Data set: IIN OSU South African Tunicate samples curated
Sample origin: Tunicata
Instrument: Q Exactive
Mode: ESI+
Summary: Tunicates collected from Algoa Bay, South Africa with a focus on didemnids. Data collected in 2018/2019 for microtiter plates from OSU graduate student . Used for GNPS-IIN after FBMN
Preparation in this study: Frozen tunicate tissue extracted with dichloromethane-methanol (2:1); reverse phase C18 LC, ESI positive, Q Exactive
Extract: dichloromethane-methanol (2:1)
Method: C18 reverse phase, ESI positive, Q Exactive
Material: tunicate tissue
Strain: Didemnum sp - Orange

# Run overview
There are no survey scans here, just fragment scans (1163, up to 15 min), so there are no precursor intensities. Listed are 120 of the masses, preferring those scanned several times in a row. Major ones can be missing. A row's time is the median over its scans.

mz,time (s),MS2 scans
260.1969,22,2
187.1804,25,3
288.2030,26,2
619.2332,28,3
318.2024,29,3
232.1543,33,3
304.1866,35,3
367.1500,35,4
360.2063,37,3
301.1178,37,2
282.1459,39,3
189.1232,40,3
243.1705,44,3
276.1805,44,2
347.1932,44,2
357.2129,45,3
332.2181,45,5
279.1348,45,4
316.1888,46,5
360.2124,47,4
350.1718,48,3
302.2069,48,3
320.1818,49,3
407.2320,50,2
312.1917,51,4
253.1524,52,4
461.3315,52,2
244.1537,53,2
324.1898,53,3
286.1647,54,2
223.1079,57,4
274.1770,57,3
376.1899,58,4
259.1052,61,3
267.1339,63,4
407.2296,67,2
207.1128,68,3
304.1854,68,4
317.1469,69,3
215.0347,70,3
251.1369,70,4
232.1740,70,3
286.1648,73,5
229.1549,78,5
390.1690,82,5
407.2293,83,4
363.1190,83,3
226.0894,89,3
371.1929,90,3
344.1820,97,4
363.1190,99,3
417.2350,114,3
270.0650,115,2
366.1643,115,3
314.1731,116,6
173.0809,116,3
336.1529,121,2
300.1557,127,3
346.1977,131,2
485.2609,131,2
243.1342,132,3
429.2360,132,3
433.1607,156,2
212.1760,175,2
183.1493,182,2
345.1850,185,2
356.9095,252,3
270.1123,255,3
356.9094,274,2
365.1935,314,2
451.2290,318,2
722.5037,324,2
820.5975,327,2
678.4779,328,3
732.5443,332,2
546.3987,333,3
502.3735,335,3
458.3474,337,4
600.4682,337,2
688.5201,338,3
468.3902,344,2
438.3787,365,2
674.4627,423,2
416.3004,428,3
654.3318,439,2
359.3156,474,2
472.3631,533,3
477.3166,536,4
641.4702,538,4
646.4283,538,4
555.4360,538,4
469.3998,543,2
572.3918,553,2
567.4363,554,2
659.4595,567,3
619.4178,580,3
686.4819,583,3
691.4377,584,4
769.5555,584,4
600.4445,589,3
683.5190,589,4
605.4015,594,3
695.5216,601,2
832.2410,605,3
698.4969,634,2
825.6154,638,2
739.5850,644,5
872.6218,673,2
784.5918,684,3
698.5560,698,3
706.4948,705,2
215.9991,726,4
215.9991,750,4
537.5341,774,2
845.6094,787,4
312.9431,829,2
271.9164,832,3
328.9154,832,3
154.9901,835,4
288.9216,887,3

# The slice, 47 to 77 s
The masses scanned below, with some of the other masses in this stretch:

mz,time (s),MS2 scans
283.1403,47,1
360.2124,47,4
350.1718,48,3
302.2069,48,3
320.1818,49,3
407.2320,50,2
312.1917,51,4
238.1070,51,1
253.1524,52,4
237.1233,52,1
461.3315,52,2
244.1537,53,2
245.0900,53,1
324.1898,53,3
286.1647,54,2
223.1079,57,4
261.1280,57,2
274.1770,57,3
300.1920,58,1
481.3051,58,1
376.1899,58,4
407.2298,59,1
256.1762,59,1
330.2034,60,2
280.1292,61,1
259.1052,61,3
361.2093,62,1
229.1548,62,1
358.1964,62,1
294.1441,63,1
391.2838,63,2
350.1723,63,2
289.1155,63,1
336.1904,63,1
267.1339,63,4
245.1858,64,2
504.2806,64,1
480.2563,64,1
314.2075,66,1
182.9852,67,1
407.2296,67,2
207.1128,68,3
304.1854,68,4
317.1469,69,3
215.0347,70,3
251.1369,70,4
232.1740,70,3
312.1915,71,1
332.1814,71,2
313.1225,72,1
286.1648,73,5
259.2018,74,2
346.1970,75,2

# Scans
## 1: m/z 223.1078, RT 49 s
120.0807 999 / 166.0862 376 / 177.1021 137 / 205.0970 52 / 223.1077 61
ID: Neutral formula C11H14N2O3 ([M+H]+); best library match Glycyl-L-phenylalanine, SMILES NCC(=O)NC(Cc1ccccc1)C(=O)O.
Peaks: 223.1077: C11H15N2O3+ (precursor); 205.0970: C11H13N2O2+ loss of H2O; 177.1021: C10H13N2O+ loss of CH2O2; 166.0862: C9H12NO2+ loss of C2H3NO; 120.0807: C8H10N+ phenylalanine immonium

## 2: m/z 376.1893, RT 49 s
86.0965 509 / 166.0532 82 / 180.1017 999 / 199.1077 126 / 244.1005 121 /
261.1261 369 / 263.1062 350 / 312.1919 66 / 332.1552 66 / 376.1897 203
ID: Tentative formulas, best first: C16H30N3O5S+ 0.11. Low-mass fragments fit 86.0965 C5H12N+.

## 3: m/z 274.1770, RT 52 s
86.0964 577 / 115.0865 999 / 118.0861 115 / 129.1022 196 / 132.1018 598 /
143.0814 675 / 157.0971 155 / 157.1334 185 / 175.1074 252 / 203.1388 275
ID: Ion C12H24N3O4+, likely [M+H]+ of C12H23N3O4; structure open.
Possible structures for C12H23N3O4 [M+H]+ (probability): Ala-Ala-Leu, CC(C)CC(NC(=O)C(C)NC(=O)C(C)N)C(=O)O (0.19); Ala-Ala-Ile, CCC(C)C(NC(=O)C(C)NC(=O)C(C)N)C(=O)O (0.14); something else (0.67)
Peaks: 203.1388: C9H19N2O3+ loss of C3H5NO; 175.1074: C7H15N2O3+ loss of C5H9NO; 157.1334: C8H17N2O+ loss of C4H7NO3; 157.0971: C7H13N2O2+ loss of C5H11NO2; 143.0814: C6H11N2O2+ loss of C6H13NO2; 132.1018: C6H14NO2+ loss of C6H10N2O2; 129.1022: C6H13N2O+ loss of C6H11NO3; 118.0861: C5H12NO2+ loss of C7H12N2O2; 115.0865: C5H11N2O+ loss of C7H13NO3; 86.0964: C5H12N+ loss of C7H12N2O4

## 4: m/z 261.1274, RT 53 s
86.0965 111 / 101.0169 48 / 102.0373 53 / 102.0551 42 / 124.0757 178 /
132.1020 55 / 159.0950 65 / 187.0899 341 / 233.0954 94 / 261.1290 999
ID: Tentative formulas, best first: C11H21N2O3S+ 0.30. Losses from the precursor: C2H4 to 233.0954. Low-mass fragments fit 102.0551 C4H8NO2+, 86.0965 C5H12N+.

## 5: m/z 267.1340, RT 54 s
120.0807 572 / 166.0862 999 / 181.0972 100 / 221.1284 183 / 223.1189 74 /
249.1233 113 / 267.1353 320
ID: Likely H-Thr-Phe-OH, CC(O)C(N)C(=O)NC(Cc1ccccc1)C(=O)O or a close isomer (C13H18N2O4, [M+H]+). Class: Carboxylic acids and derivatives.
Peaks: 267.1353: C13H19N2O4+ (precursor); 249.1233: C13H17N2O3+ loss of H2O; 221.1284: C12H17N2O2+ loss of CH2O2; 181.0972: C9H13N2O2+ loss of C4H6O2; 166.0862: C9H12NO2+ loss of C4H7NO2; 120.0807: C8H10N+ loss of C5H9NO4

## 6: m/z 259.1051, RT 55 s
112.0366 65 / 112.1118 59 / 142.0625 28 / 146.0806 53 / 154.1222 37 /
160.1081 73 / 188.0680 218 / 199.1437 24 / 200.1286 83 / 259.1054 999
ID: Tentative composition C12H16N2NaO3+.
Possible structures for C12H16N2O3 [M+Na]+ (probability): Ala-phe, CC(N)C(=O)NC(Cc1ccccc1)C(=O)O (0.25); something else (0.75)
Peaks: 259.1054: C12H16N2NaO3+ (precursor); 188.0680: C9H11NNaO2+ loss of C3H5NO; 154.1222: C9H16NO+ loss of C3NNaO2; 146.0806: C6H12NO3+ loss of C6H4NNa; 142.0625: C8H9NNa+ loss of C4H7NO3; 112.1118: C7H14N+ loss of C5H2NNaO3; 112.0366: C3H7NNaO2+ loss of C9H9NO

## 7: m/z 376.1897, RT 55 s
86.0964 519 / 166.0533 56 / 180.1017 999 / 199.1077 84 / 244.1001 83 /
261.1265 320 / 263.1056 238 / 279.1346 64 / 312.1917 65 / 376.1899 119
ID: Tentative formulas, best first: C16H30N3O5S+ 0.16. Low-mass fragments fit 86.0964 C5H12N+.

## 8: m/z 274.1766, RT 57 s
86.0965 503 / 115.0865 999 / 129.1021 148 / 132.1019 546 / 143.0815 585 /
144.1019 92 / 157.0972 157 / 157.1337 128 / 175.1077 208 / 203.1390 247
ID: Ion C12H24N3O4+, likely [M+H]+ of C12H23N3O4; structure open.
Possible structures for C12H23N3O4 [M+H]+ (probability): Ala-Ala-Leu, CC(C)CC(NC(=O)C(C)NC(=O)C(C)N)C(=O)O (0.19); Ala-Ala-Ile, CCC(C)C(NC(=O)C(C)NC(=O)C(C)N)C(=O)O (0.14); something else (0.67)
Peaks: 203.1390: C9H19N2O3+ loss of C3H5NO; 175.1077: C7H15N2O3+ loss of C5H9NO; 157.1337: C8H17N2O+ loss of C4H7NO3; 157.0972: C7H13N2O2+ loss of C5H11NO2; 144.1019: C7H14NO2+ loss of C5H10N2O2; 143.0815: C6H11N2O2+ loss of C6H13NO2; 132.1019: C6H14NO2+ loss of C6H10N2O2; 129.1021: C6H13N2O+ loss of C6H11NO3; 115.0865: C5H11N2O+ loss of C7H13NO3; 86.0965: C5H12N+ loss of C7H12N2O4

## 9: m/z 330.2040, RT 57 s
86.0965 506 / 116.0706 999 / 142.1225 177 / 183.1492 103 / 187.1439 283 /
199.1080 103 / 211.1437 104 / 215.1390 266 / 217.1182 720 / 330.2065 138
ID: [M+H]+ of C15H27N3O5; a weak lead is Ile-Thr-Pro, CCC(C)C(N)C(=O)NC(C(=O)N1CCCC1C(=O)O)C(C)O or something close to it. Class: Carboxylic acids and derivatives.
Possible structures for C15H27N3O5 [M+H]+ (probability): Ile-Thr-Pro, CCC(C)C(N)C(=O)NC(C(=O)N1CCCC1C(=O)O)C(C)O (0.25); Leu-Thr-Pro, CC(C)CC(N)C(=O)NC(C(=O)N1CCCC1C(=O)O)C(C)O (0.13); something else (0.62)
Peaks: 217.1182: C9H17N2O4+ loss of C6H11NO; 215.1390: C10H19N2O3+ loss of C5H9NO2; 211.1437: C11H19N2O2+ loss of C4H9NO3; 199.1080: C9H15N2O3+ loss of C6H13NO2; 187.1439: C9H19N2O2+ loss of C6H9NO3; 183.1492: C10H19N2O+ loss of C5H9NO4; 142.1225: C8H16NO+ loss of C7H12N2O4; 116.0706: C5H10NO2+; 86.0965: C5H12N+

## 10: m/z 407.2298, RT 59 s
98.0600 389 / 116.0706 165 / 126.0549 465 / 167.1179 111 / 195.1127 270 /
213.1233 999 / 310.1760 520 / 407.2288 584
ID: Ion C20H31N4O5+, likely [M+H]+ of C20H30N4O5; structure open.
Possible structures for C20H30N4O5 [M+H]+ (probability): O=C(O)C1CCCN1C(=O)C1CCCN1C(=O)C1CCCN1C(=O)C1CCCN1 (in silico) (0.22); O=C(OC(=O)C1CCCN1C(=O)C1CCCN1)C1CCCN1C(=O)C1CCCN1 (0.04); something else (0.74)
Peaks: 407.2288: C20H31N4O5+ (precursor); 310.1760: C15H24N3O4+ loss of C5H7NO; 213.1233: C10H17N2O3+ loss of C10H14N2O2; 195.1127: C10H15N2O2+; 167.1179: C9H15N2O+; 126.0549: C6H8NO2+; 116.0706: C5H10NO2+; 98.0600: C5H8NO+

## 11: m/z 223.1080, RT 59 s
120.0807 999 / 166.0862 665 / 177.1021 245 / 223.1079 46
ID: [M+H]+, C11H14N2O3, NCC(=O)NC(Cc1ccccc1)C(=O)O, Glycyl-L-phenylalanine [level 2]. (Organic acids and derivatives / Carboxylic acids and derivatives).
Peaks: 223.1079: C11H15N2O3+ (precursor); 177.1021: C10H13N2O+ loss of CH2O2; 166.0862: C9H12NO2+ loss of C2H3NO; 120.0807: C8H10N+ phenylalanine immonium

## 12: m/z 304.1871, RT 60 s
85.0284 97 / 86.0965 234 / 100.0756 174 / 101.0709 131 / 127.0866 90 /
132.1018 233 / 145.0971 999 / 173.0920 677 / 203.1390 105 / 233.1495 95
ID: Ion C13H26N3O5+, likely [M+H]+ of C13H25N3O5; structure open.
Possible structures for C13H25N3O5 [M+H]+ (probability): Ala-Thr-Leu, CC(C)CC(NC(=O)C(NC(=O)C(C)N)C(C)O)C(=O)O (0.11); Thr-Ala-Leu, CC(C)CC(NC(=O)C(C)NC(=O)C(N)C(C)O)C(=O)O (0.06); Ala-Thr-Ile, CCC(C)C(NC(=O)C(NC(=O)C(C)N)C(C)O)C(=O)O (0.04); something else (0.79)
Peaks: 233.1495: C10H21N2O4+ loss of C3H5NO; 203.1390: C9H19N2O3+ loss of C4H7NO2; 173.0920: C7H13N2O3+ loss of C6H13NO2; 145.0971: C6H13N2O2+ loss of C7H13NO3; 132.1018: C6H14NO2+ loss of C7H12N2O3; 127.0866: C6H11N2O+ loss of C7H15NO4; 101.0709: C4H9N2O+; 100.0756: C5H10NO+; 86.0965: C5H12N+; 85.0284: C4H5O2+

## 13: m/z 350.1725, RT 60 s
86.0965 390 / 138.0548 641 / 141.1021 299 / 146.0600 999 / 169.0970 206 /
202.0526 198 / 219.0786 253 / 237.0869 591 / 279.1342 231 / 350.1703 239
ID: Tentative composition C14H28N3O5S+. This scan alone may not settle the call.
Peaks: 350.1703: C14H28N3O5S+ (precursor); 219.0786: C8H15N2O3S+ loss of C6H13NO2; 202.0526: C8H12NO3S+ loss of C6H16N2O2; 169.0970: C8H13N2O2+ loss of C6H15NO3S; 146.0600: C9H8NO+; 141.1021: C7H13N2O+; 138.0548: C7H8NO2+; 86.0965: C5H12N+

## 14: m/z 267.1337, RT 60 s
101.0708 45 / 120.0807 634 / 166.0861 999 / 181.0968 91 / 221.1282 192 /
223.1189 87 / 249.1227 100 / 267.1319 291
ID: Likely H-Thr-Phe-OH, CC(O)C(N)C(=O)NC(Cc1ccccc1)C(=O)O or a close isomer (C13H18N2O4, [M+H]+).
Peaks: 267.1319: C13H19N2O4+ (precursor); 249.1227: C13H17N2O3+ loss of H2O; 221.1282: C12H17N2O2+ loss of CH2O2; 181.0968: C9H13N2O2+ loss of C4H6O2; 166.0861: C9H12NO2+ loss of C4H7NO2; 120.0807: C8H10N+ loss of C5H9NO4; 101.0708: C4H9N2O+ loss of C9H10O3

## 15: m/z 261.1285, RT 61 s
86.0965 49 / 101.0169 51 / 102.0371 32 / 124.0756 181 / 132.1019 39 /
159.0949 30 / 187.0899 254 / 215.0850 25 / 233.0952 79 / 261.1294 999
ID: Low-mass fragments fit 86.0965 C5H12N+.

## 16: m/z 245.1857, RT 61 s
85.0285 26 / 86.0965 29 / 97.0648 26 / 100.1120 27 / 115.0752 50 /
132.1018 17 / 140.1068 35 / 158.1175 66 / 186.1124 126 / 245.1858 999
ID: The ion is C12H25N2O3+.
Peaks: 245.1858: C12H25N2O3+ (precursor); 186.1124: C9H16NO3+ loss of C3H9N; 158.1175: C8H16NO2+ loss of C4H9NO; 140.1068: C8H14NO+ loss of C4H11NO2; 132.1018: C6H14NO2+ loss of C6H11NO; 115.0752: C6H11O2+ loss of C6H14N2O; 100.1120: C6H14N+ loss of C6H11NO3; 97.0648: C6H9O+ loss of C6H16N2O2; 86.0965: C5H12N+ loss of C7H13NO3; 85.0285: C4H5O2+ loss of C8H20N2O

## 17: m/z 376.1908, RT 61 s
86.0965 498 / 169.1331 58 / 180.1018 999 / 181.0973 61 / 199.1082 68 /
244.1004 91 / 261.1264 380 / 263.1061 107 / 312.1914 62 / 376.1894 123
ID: Low-mass fragments fit 86.0965 C5H12N+.

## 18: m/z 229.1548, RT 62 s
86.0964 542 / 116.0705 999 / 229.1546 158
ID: Ion C11H21N2O3+, likely [M+H]+ of C11H20N2O3; structure open. Class: Carboxylic acids and derivatives.
Possible structures for C11H20N2O3 [M+H]+ (probability): H-Ile-Pro-OH, CCC(C)C(N)C(=O)N1CCCC1C(=O)O (0.29); Leucylproline, CC(C)CC(N)C(=O)N1CCCC1C(=O)O (0.17); something else (0.54)
Peaks: 229.1546: C11H21N2O3+ (precursor); 116.0705: C5H10NO2+ loss of C6H11NO; 86.0964: C5H12N+ loss of C6H9NO3

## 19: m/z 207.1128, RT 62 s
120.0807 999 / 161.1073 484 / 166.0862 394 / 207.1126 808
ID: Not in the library, but it fragments like N-acetylphenylalanine (CC(=O)NC(Cc1ccccc1)C(=O)O) offset by -0.9840 = +HN -O. (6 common, 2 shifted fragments) That gives C11H14N2O2 ([M+H]+). Probably O replaced by NH (such as acid to amide); the site is not known. The link is tentative.
Peaks: 207.1126: C11H15N2O2+ (precursor); 166.0862: C9H12NO2+ loss of C2H3N; 161.1073: C10H13N2+ loss of CH2O2; 120.0807: C8H10N+ loss of C3H5NO2

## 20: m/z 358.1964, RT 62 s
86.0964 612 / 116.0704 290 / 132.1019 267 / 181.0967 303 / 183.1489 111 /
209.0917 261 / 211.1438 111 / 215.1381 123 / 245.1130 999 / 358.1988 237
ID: [M+H]+ of C16H27N3O6; a weak lead is Ile-Pro-Glu, CCC(C)C(N)C(=O)N1CCCC1C(=O)NC(CCC(=O)O)C(=O)O or something close to it.
Possible structures for C16H27N3O6 [M+H]+ (probability): Ile-Pro-Glu, CCC(C)C(N)C(=O)N1CCCC1C(=O)NC(CCC(=O)O)C(=O)O (0.19); Leu-Pro-Glu, CC(C)CC(N)C(=O)N1CCCC1C(=O)NC(CCC(=O)O)C(=O)O (0.16); something else (0.65)
Peaks: 358.1988: C16H28N3O6+ (precursor); 245.1130: C10H17N2O5+ loss of C6H11NO; 215.1381: C10H19N2O3+ loss of C6H9NO3; 211.1438: C11H19N2O2+ loss of C5H9NO4; 209.0917: C10H13N2O3+ loss of C6H15NO3; 183.1489: C10H19N2O+ loss of C6H9NO5; 181.0967: C9H13N2O2+ loss of C7H15NO4; 132.1019: C6H14NO2+; 116.0704: C5H10NO2+; 86.0964: C5H12N+

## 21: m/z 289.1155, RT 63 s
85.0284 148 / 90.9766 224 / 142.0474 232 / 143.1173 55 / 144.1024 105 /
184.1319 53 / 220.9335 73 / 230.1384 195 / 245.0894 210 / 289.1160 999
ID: Elutes with scan 5, and the two masses fit one molecule, C13H18N2O4, as [M+H]+ there and [M+Na]+ here. That would make the ion C13H18N2NaO4+.
Possible structures for C13H18N2O4 [M+Na]+ (probability): H-Thr-Phe-OH, CC(O)C(N)C(=O)NC(Cc1ccccc1)C(=O)O (0.32); something else (0.68)
Peaks: 289.1160: C13H18N2NaO4+ (precursor); 245.0894: C11H14N2NaO3+ loss of C2H4O; 144.1024: C7H14NO2+ loss of C6H4NNaO2; 143.1173: C7H15N2O+ loss of C6H3NaO3; 142.0474: C4H9NNaO3+ loss of C9H9NO; 85.0284: C4H5O2+

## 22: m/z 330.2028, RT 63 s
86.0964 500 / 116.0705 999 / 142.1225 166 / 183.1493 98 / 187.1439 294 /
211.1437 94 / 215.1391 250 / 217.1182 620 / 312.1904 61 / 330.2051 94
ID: [M+H]+ of C15H27N3O5; a weak lead is Ile-Thr-Pro, CCC(C)C(N)C(=O)NC(C(=O)N1CCCC1C(=O)O)C(C)O or something close to it. Class: Carboxylic acids and derivatives.
Possible structures for C15H27N3O5 [M+H]+ (probability): Ile-Thr-Pro, CCC(C)C(N)C(=O)NC(C(=O)N1CCCC1C(=O)O)C(C)O (0.25); Leu-Thr-Pro, CC(C)CC(N)C(=O)NC(C(=O)N1CCCC1C(=O)O)C(C)O (0.13); something else (0.62)
Peaks: 330.2051: C15H28N3O5+ (precursor); 312.1904: C15H26N3O4+ loss of H2O; 217.1182: C9H17N2O4+ loss of C6H11NO; 215.1391: C10H19N2O3+ loss of C5H9NO2; 211.1437: C11H19N2O2+ loss of C4H9NO3; 187.1439: C9H19N2O2+ loss of C6H9NO3; 183.1493: C10H19N2O+ loss of C5H9NO4; 142.1225: C8H16NO+ loss of C7H12N2O4; 116.0705: C5H10NO2+; 86.0964: C5H12N+

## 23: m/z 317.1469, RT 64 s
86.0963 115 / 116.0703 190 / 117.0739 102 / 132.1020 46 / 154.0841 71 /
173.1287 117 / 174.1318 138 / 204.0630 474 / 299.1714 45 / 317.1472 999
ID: Ion C15H22N2NaO4+, likely [M+Na]+ of C15H22N2O4; structure open. Class: Carboxylic acids and derivatives.
Possible structures for C15H22N2O4 [M+Na]+ (probability): Ile-Tyr, CCC(C)C(N)C(=O)NC(Cc1ccc(O)cc1)C(=O)O (0.05); H-Leu-Tyr-OH, CC(C)CC(N)C(=O)NC(Cc1ccc(O)cc1)C(=O)O (0.05); something else (0.90)
Peaks: 317.1472: C15H22N2NaO4+ (precursor); 204.0630: C9H11NNaO3+ loss of C6H11NO; 173.1287: C8H17N2O2+ loss of C7H5NaO2; 154.0841: C6H13NNaO2+ loss of C9H9NO2; 132.1020: C6H14NO2+ loss of C9H8NNaO2; 116.0703: C5H10NO2+; 86.0963: C5H12N+

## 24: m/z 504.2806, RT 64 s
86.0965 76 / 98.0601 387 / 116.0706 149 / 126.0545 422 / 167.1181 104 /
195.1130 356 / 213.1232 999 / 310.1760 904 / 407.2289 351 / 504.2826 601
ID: [M+H]+ of C25H37N5O6; a weak lead is O=C(O)C1CCCN1C(=O)C1CCCN1C(=O)C1CCCN1C(=O)C1CCCN1C(=O)C1CCCN1 or something close to it.
Peaks: 504.2826: C25H38N5O6+ (precursor); 407.2289: C20H31N4O5+ loss of C5H7NO; 310.1760: C15H24N3O4+ loss of C10H14N2O2; 213.1232: C10H17N2O3+; 195.1130: C10H15N2O2+; 167.1181: C9H15N2O+; 126.0545: C6H8NO2+; 116.0706: C5H10NO2+; 98.0601: C5H8NO+; 86.0965: C5H12N+

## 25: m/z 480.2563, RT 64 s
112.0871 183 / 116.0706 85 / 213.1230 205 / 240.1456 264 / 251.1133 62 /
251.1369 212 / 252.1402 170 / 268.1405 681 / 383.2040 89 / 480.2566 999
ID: Low-mass fragments fit 116.0706 C5H10NO2+.

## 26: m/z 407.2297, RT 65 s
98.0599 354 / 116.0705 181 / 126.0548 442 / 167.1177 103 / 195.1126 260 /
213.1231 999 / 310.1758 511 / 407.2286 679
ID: Ion C20H31N4O5+, likely [M+H]+ of C20H30N4O5; structure open.
Possible structures for C20H30N4O5 [M+H]+ (probability): O=C(O)C1CCCN1C(=O)C1CCCN1C(=O)C1CCCN1C(=O)C1CCCN1 (in silico) (0.22); O=C(OC(=O)C1CCCN1C(=O)C1CCCN1)C1CCCN1C(=O)C1CCCN1 (0.04); something else (0.74)
Peaks: 407.2286: C20H31N4O5+ (precursor); 310.1758: C15H24N3O4+ loss of C5H7NO; 213.1231: C10H17N2O3+ loss of C10H14N2O2; 195.1126: C10H15N2O2+; 167.1177: C9H15N2O+; 126.0548: C6H8NO2+; 116.0705: C5H10NO2+; 98.0599: C5H8NO+

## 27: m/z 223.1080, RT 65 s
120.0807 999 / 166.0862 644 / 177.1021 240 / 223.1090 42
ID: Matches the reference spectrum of Glycyl-L-phenylalanine. Formula C11H14N2O3, ion [M+H]+, structure NCC(=O)NC(Cc1ccccc1)C(=O)O. Regioisomers cannot be ruled out by MS2. Compound class: Organic acids and derivatives > Carboxylic acids and derivatives.
Peaks: 223.1090: C11H15N2O3+ (precursor); 177.1021: C10H13N2O+ loss of CH2O2; 166.0862: C9H12NO2+ loss of C2H3NO; 120.0807: C8H10N+ phenylalanine immonium

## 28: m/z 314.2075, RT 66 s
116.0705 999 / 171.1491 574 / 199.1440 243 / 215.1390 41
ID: [M+H]+ of C15H27N3O4; a weak lead is Val-Val-Pro, CC(C)C(N)C(=O)NC(C(=O)N1CCCC1C(=O)O)C(C)C or something close to it.
Peaks: 215.1390: C10H19N2O3+ loss of C5H9NO; 199.1440: C10H19N2O2+ loss of C5H9NO2; 171.1491: C9H19N2O+ loss of C6H9NO3; 116.0705: C5H10NO2+ loss of C10H18N2O2

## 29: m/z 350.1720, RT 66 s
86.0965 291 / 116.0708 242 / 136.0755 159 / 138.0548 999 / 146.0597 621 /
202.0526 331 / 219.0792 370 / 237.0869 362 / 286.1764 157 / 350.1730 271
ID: Ion C14H28N3O5S+, likely [M+H]+ of C14H27N3O5S; structure open.
Peaks: 350.1730: C14H28N3O5S+ (precursor); 286.1764: C13H24N3O4+ loss of CH4OS; 219.0792: C8H15N2O3S+ loss of C6H13NO2; 202.0526: C8H12NO3S+ loss of C6H16N2O2; 146.0597: C9H8NO+; 138.0548: C7H8NO2+; 136.0755: C8H10NO+; 116.0708: C5H10NO2+; 86.0965: C5H12N+

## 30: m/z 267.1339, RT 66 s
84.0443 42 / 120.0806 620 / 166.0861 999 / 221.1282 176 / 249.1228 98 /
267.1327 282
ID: Likely H-Thr-Phe-OH, CC(O)C(N)C(=O)NC(Cc1ccccc1)C(=O)O or a close isomer (C13H18N2O4, [M+H]+). Class: Carboxylic acids and derivatives.
Peaks: 267.1327: C13H19N2O4+ (precursor); 249.1228: C13H17N2O3+ loss of H2O; 221.1282: C12H17N2O2+ loss of CH2O2; 166.0861: C9H12NO2+ loss of C4H7NO2; 120.0806: C8H10N+ loss of C5H9NO4; 84.0443: C4H6NO+ loss of C9H13NO3

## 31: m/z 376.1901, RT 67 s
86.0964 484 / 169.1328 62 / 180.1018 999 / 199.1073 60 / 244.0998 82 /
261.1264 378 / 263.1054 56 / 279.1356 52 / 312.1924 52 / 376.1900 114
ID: Tentative formulas, best first: C16H30N3O5S+ 0.11. Low-mass fragments fit 86.0964 C5H12N+.

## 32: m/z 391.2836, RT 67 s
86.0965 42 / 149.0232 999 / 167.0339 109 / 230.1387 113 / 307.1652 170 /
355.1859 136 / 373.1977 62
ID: [M+H]+ of C24H38O4; a weak lead is Dioctyl Phthalate, CCCCCCCCOC(=O)c1ccccc1C(=O)OCCCCCCCC or something close to it. Class: Benzene and substituted derivatives.
Peaks: 167.0339: C8H7O4+; 149.0232: C8H5O3+

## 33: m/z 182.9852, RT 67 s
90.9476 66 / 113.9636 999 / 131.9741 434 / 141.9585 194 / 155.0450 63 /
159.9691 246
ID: Likely inorganic or metal-containing ion.

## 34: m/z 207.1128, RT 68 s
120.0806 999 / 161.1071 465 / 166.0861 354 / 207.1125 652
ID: The ion is C11H15N2O2+. Class: Carboxylic acids and derivatives.
Peaks: 207.1125: C11H15N2O2+ (precursor); 166.0861: C9H12NO2+ loss of C2H3N; 161.1071: C10H13N2+ loss of CH2O2; 120.0806: C8H10N+ loss of C3H5NO2

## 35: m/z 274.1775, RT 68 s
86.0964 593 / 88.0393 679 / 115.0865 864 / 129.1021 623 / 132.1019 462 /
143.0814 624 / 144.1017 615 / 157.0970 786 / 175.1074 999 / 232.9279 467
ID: Ion C12H24N3O4+, likely [M+H]+ of C12H23N3O4; structure open.
Possible structures for C12H23N3O4 [M+H]+ (probability): Ala-Ala-Leu, CC(C)CC(NC(=O)C(C)NC(=O)C(C)N)C(=O)O (0.19); Ala-Ala-Ile, CCC(C)C(NC(=O)C(C)NC(=O)C(C)N)C(=O)O (0.14); something else (0.67)
Peaks: 175.1074: C7H15N2O3+ loss of C5H9NO; 157.0970: C7H13N2O2+ loss of C5H11NO2; 144.1017: C7H14NO2+ loss of C5H10N2O2; 143.0814: C6H11N2O2+ loss of C6H13NO2; 132.1019: C6H14NO2+ loss of C6H10N2O2; 129.1021: C6H13N2O+ loss of C6H11NO3; 115.0865: C5H11N2O+ loss of C7H13NO3; 88.0393: C3H6NO2+ loss of C9H18N2O2; 86.0964: C5H12N+ loss of C7H12N2O4

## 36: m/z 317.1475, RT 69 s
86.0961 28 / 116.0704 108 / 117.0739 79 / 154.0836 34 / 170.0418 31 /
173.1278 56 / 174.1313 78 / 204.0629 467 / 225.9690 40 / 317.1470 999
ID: Ion C15H22N2NaO4+, likely [M+Na]+ of C15H22N2O4; structure open. Class: Carboxylic acids and derivatives.
Possible structures for C15H22N2O4 [M+Na]+ (probability): Ile-Tyr, CCC(C)C(N)C(=O)NC(Cc1ccc(O)cc1)C(=O)O (0.05); H-Leu-Tyr-OH, CC(C)CC(N)C(=O)NC(Cc1ccc(O)cc1)C(=O)O (0.05); something else (0.90)
Peaks: 317.1470: C15H22N2NaO4+ (precursor); 204.0629: C9H11NNaO3+ loss of C6H11NO; 173.1278: C8H17N2O2+ loss of C7H5NaO2; 170.0418: C5H9NNaO4+ loss of C10H13N; 154.0836: C6H13NNaO2+ loss of C9H9NO2; 116.0704: C5H10NO2+; 86.0961: C5H12N+

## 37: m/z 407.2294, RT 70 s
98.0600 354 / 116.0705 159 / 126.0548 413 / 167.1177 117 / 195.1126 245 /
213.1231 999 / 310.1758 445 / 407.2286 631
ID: Ion C20H31N4O5+, likely [M+H]+ of C20H30N4O5; structure open.
Possible structures for C20H30N4O5 [M+H]+ (probability): O=C(O)C1CCCN1C(=O)C1CCCN1C(=O)C1CCCN1C(=O)C1CCCN1 (in silico) (0.22); O=C(OC(=O)C1CCCN1C(=O)C1CCCN1)C1CCCN1C(=O)C1CCCN1 (0.04); something else (0.74)
Peaks: 407.2286: C20H31N4O5+ (precursor); 310.1758: C15H24N3O4+ loss of C5H7NO; 213.1231: C10H17N2O3+ loss of C10H14N2O2; 195.1126: C10H15N2O2+; 167.1177: C9H15N2O+; 126.0548: C6H8NO2+; 116.0705: C5H10NO2+; 98.0600: C5H8NO+

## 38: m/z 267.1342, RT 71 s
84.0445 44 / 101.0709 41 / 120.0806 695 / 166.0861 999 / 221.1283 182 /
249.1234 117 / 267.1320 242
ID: Likely H-Thr-Phe-OH, CC(O)C(N)C(=O)NC(Cc1ccccc1)C(=O)O or a close isomer (C13H18N2O4, [M+H]+). Class: Carboxylic acids and derivatives.
Peaks: 267.1320: C13H19N2O4+ (precursor); 249.1234: C13H17N2O3+ loss of H2O; 221.1283: C12H17N2O2+ loss of CH2O2; 166.0861: C9H12NO2+ loss of C4H7NO2; 120.0806: C8H10N+ loss of C5H9NO4; 101.0709: C4H9N2O+ loss of C9H10O3; 84.0445: C4H6NO+ loss of C9H13NO3

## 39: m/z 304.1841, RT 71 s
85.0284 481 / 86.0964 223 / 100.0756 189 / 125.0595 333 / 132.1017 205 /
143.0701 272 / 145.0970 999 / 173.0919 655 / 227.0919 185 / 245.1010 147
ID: Low-mass fragments fit 86.0964 C5H12N+, 85.0284 C4H5O2+.

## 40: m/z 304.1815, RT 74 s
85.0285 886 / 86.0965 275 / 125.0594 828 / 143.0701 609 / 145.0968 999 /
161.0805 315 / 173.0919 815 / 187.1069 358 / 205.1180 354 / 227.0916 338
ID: Low-mass fragments fit 145.0968 C6H13N2O2+, 86.0965 C5H12N+, 85.0285 C4H5O2+.

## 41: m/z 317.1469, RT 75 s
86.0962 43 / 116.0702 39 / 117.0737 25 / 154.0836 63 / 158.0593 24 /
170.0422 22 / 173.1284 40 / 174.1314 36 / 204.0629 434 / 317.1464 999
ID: Ion C15H22N2NaO4+, likely [M+Na]+ of C15H22N2O4; structure open.
Possible structures for C15H22N2O4 [M+Na]+ (probability): Ile-Tyr, CCC(C)C(N)C(=O)NC(Cc1ccc(O)cc1)C(=O)O (0.05); H-Leu-Tyr-OH, CC(C)CC(N)C(=O)NC(Cc1ccc(O)cc1)C(=O)O (0.05); something else (0.90)
Peaks: 317.1464: C15H22N2NaO4+ (precursor); 204.0629: C9H11NNaO3+ loss of C6H11NO; 173.1284: C8H17N2O2+ loss of C7H5NaO2; 170.0422: C5H9NNaO4+ loss of C10H13N; 158.0593: C10H8NO+; 154.0836: C6H13NNaO2+ loss of C9H9NO2; 116.0702: C5H10NO2+; 86.0962: C5H12N+

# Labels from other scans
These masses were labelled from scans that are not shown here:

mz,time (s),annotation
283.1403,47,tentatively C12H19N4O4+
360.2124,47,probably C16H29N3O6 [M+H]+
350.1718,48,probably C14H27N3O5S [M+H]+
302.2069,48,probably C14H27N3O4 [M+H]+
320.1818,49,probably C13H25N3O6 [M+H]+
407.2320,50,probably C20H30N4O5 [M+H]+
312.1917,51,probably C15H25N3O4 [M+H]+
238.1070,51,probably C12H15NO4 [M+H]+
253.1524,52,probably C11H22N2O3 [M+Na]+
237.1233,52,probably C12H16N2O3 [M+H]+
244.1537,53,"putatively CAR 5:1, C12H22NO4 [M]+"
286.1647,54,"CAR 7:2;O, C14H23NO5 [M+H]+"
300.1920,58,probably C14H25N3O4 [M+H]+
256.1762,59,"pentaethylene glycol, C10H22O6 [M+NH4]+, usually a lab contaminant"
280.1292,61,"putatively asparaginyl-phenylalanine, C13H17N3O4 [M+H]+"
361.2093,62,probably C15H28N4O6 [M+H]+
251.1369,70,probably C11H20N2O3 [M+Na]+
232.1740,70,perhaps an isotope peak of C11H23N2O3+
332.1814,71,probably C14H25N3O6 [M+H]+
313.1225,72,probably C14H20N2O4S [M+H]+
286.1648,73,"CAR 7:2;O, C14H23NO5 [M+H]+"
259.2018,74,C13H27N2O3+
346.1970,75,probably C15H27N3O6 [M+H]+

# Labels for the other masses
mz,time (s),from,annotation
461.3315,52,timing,probably [2M+H]+ of the molecule that gives 253.1524 (C11H22N2O3)
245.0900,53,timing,probably [M+Na]+ of the molecule that gives 223.1079 (putatively Glycyl-L-phenylalanine)
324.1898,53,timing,probably [M+Na]+ of the molecule that gives 302.2069 (C14H27N3O4)
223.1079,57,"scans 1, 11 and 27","putatively Glycyl-L-phenylalanine, C11H14N2O3 [M+H]+"
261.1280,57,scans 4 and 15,unlabelled
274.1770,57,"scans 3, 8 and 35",probably C12H23N3O4 [M+H]+
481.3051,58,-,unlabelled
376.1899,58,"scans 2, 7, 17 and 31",unlabelled
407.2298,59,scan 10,probably C20H30N4O5 [M+H]+
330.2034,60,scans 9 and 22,"tentatively Ile-Thr-Pro or an isomer, C15H27N3O5 [M+H]+"
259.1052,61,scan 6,tentatively C12H16N2NaO3+
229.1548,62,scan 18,probably C11H20N2O3 [M+H]+
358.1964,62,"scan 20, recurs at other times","tentatively Ile-Pro-Glu or an isomer, C16H27N3O6 [M+H]+ (perhaps background, or a peak's tail)"
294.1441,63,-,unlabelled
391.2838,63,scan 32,"tentatively Dioctyl Phthalate or an isomer, C24H38O4 [M+H]+, usually a lab contaminant"
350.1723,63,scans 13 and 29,probably C14H27N3O5S [M+H]+
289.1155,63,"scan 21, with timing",probably [M+Na]+ of the molecule that gives 267.1339 (likely H-Thr-Phe-OH or an isomer)
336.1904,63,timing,probably [M+Na]+ of the molecule that gives 314.2075 (tentatively Val-Val-Pro or an isomer)
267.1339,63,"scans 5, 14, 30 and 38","likely H-Thr-Phe-OH or an isomer, C13H18N2O4 [M+H]+"
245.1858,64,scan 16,C12H25N2O3+
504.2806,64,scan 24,"tentatively O=C(O)C1CCCN1C(=O)C1CCCN1C(=O)C1CCCN1C(=O)C1CCCN1C(=O)C1CCCN1 or an isomer, C25H37N5O6 [M+H]+"
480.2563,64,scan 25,unlabelled
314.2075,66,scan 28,"tentatively Val-Val-Pro or an isomer, C15H27N3O4 [M+H]+"
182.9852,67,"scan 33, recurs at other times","probably an inorganic or metal-containing ion (perhaps background, or a peak's tail)"
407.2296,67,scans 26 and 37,probably C20H30N4O5 [M+H]+
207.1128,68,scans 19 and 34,probably C11H14N2O2 [M+H]+
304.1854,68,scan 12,probably C13H25N3O5 [M+H]+
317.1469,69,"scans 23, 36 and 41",probably C15H22N2O4 [M+Na]+
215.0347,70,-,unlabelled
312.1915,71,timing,probably [M+NH4]+ of the molecule that gives 317.1469 (C15H22N2O4)

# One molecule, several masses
- At 48 s, 2 masses probably come from one molecule, C14H27N3O4: 302.2069 [M+H]+ and 324.1898 [M+Na]+.
- At 52 s, 2 masses probably come from one molecule, C11H22N2O3: 253.1524 [M+Na]+ and 461.3315 [2M+H]+.
- At 57 s, 2 masses probably come from one molecule, putatively Glycyl-L-phenylalanine (C11H14N2O3): 223.1079 [M+H]+ and 245.0900 [M+Na]+.
- At 63 s, 2 masses probably come from one molecule, likely H-Thr-Phe-OH or an isomer (C13H18N2O4): 267.1339 [M+H]+ and 289.1155 [M+Na]+.
- At 66 s, 2 masses probably come from one molecule, tentatively Val-Val-Pro or an isomer (C15H27N3O4): 314.2075 [M+H]+ and 336.1904 [M+Na]+.
- At 69 s, 2 masses probably come from one molecule, C15H22N2O4: 317.1469 [M+Na]+ and 312.1915 [M+NH4]+.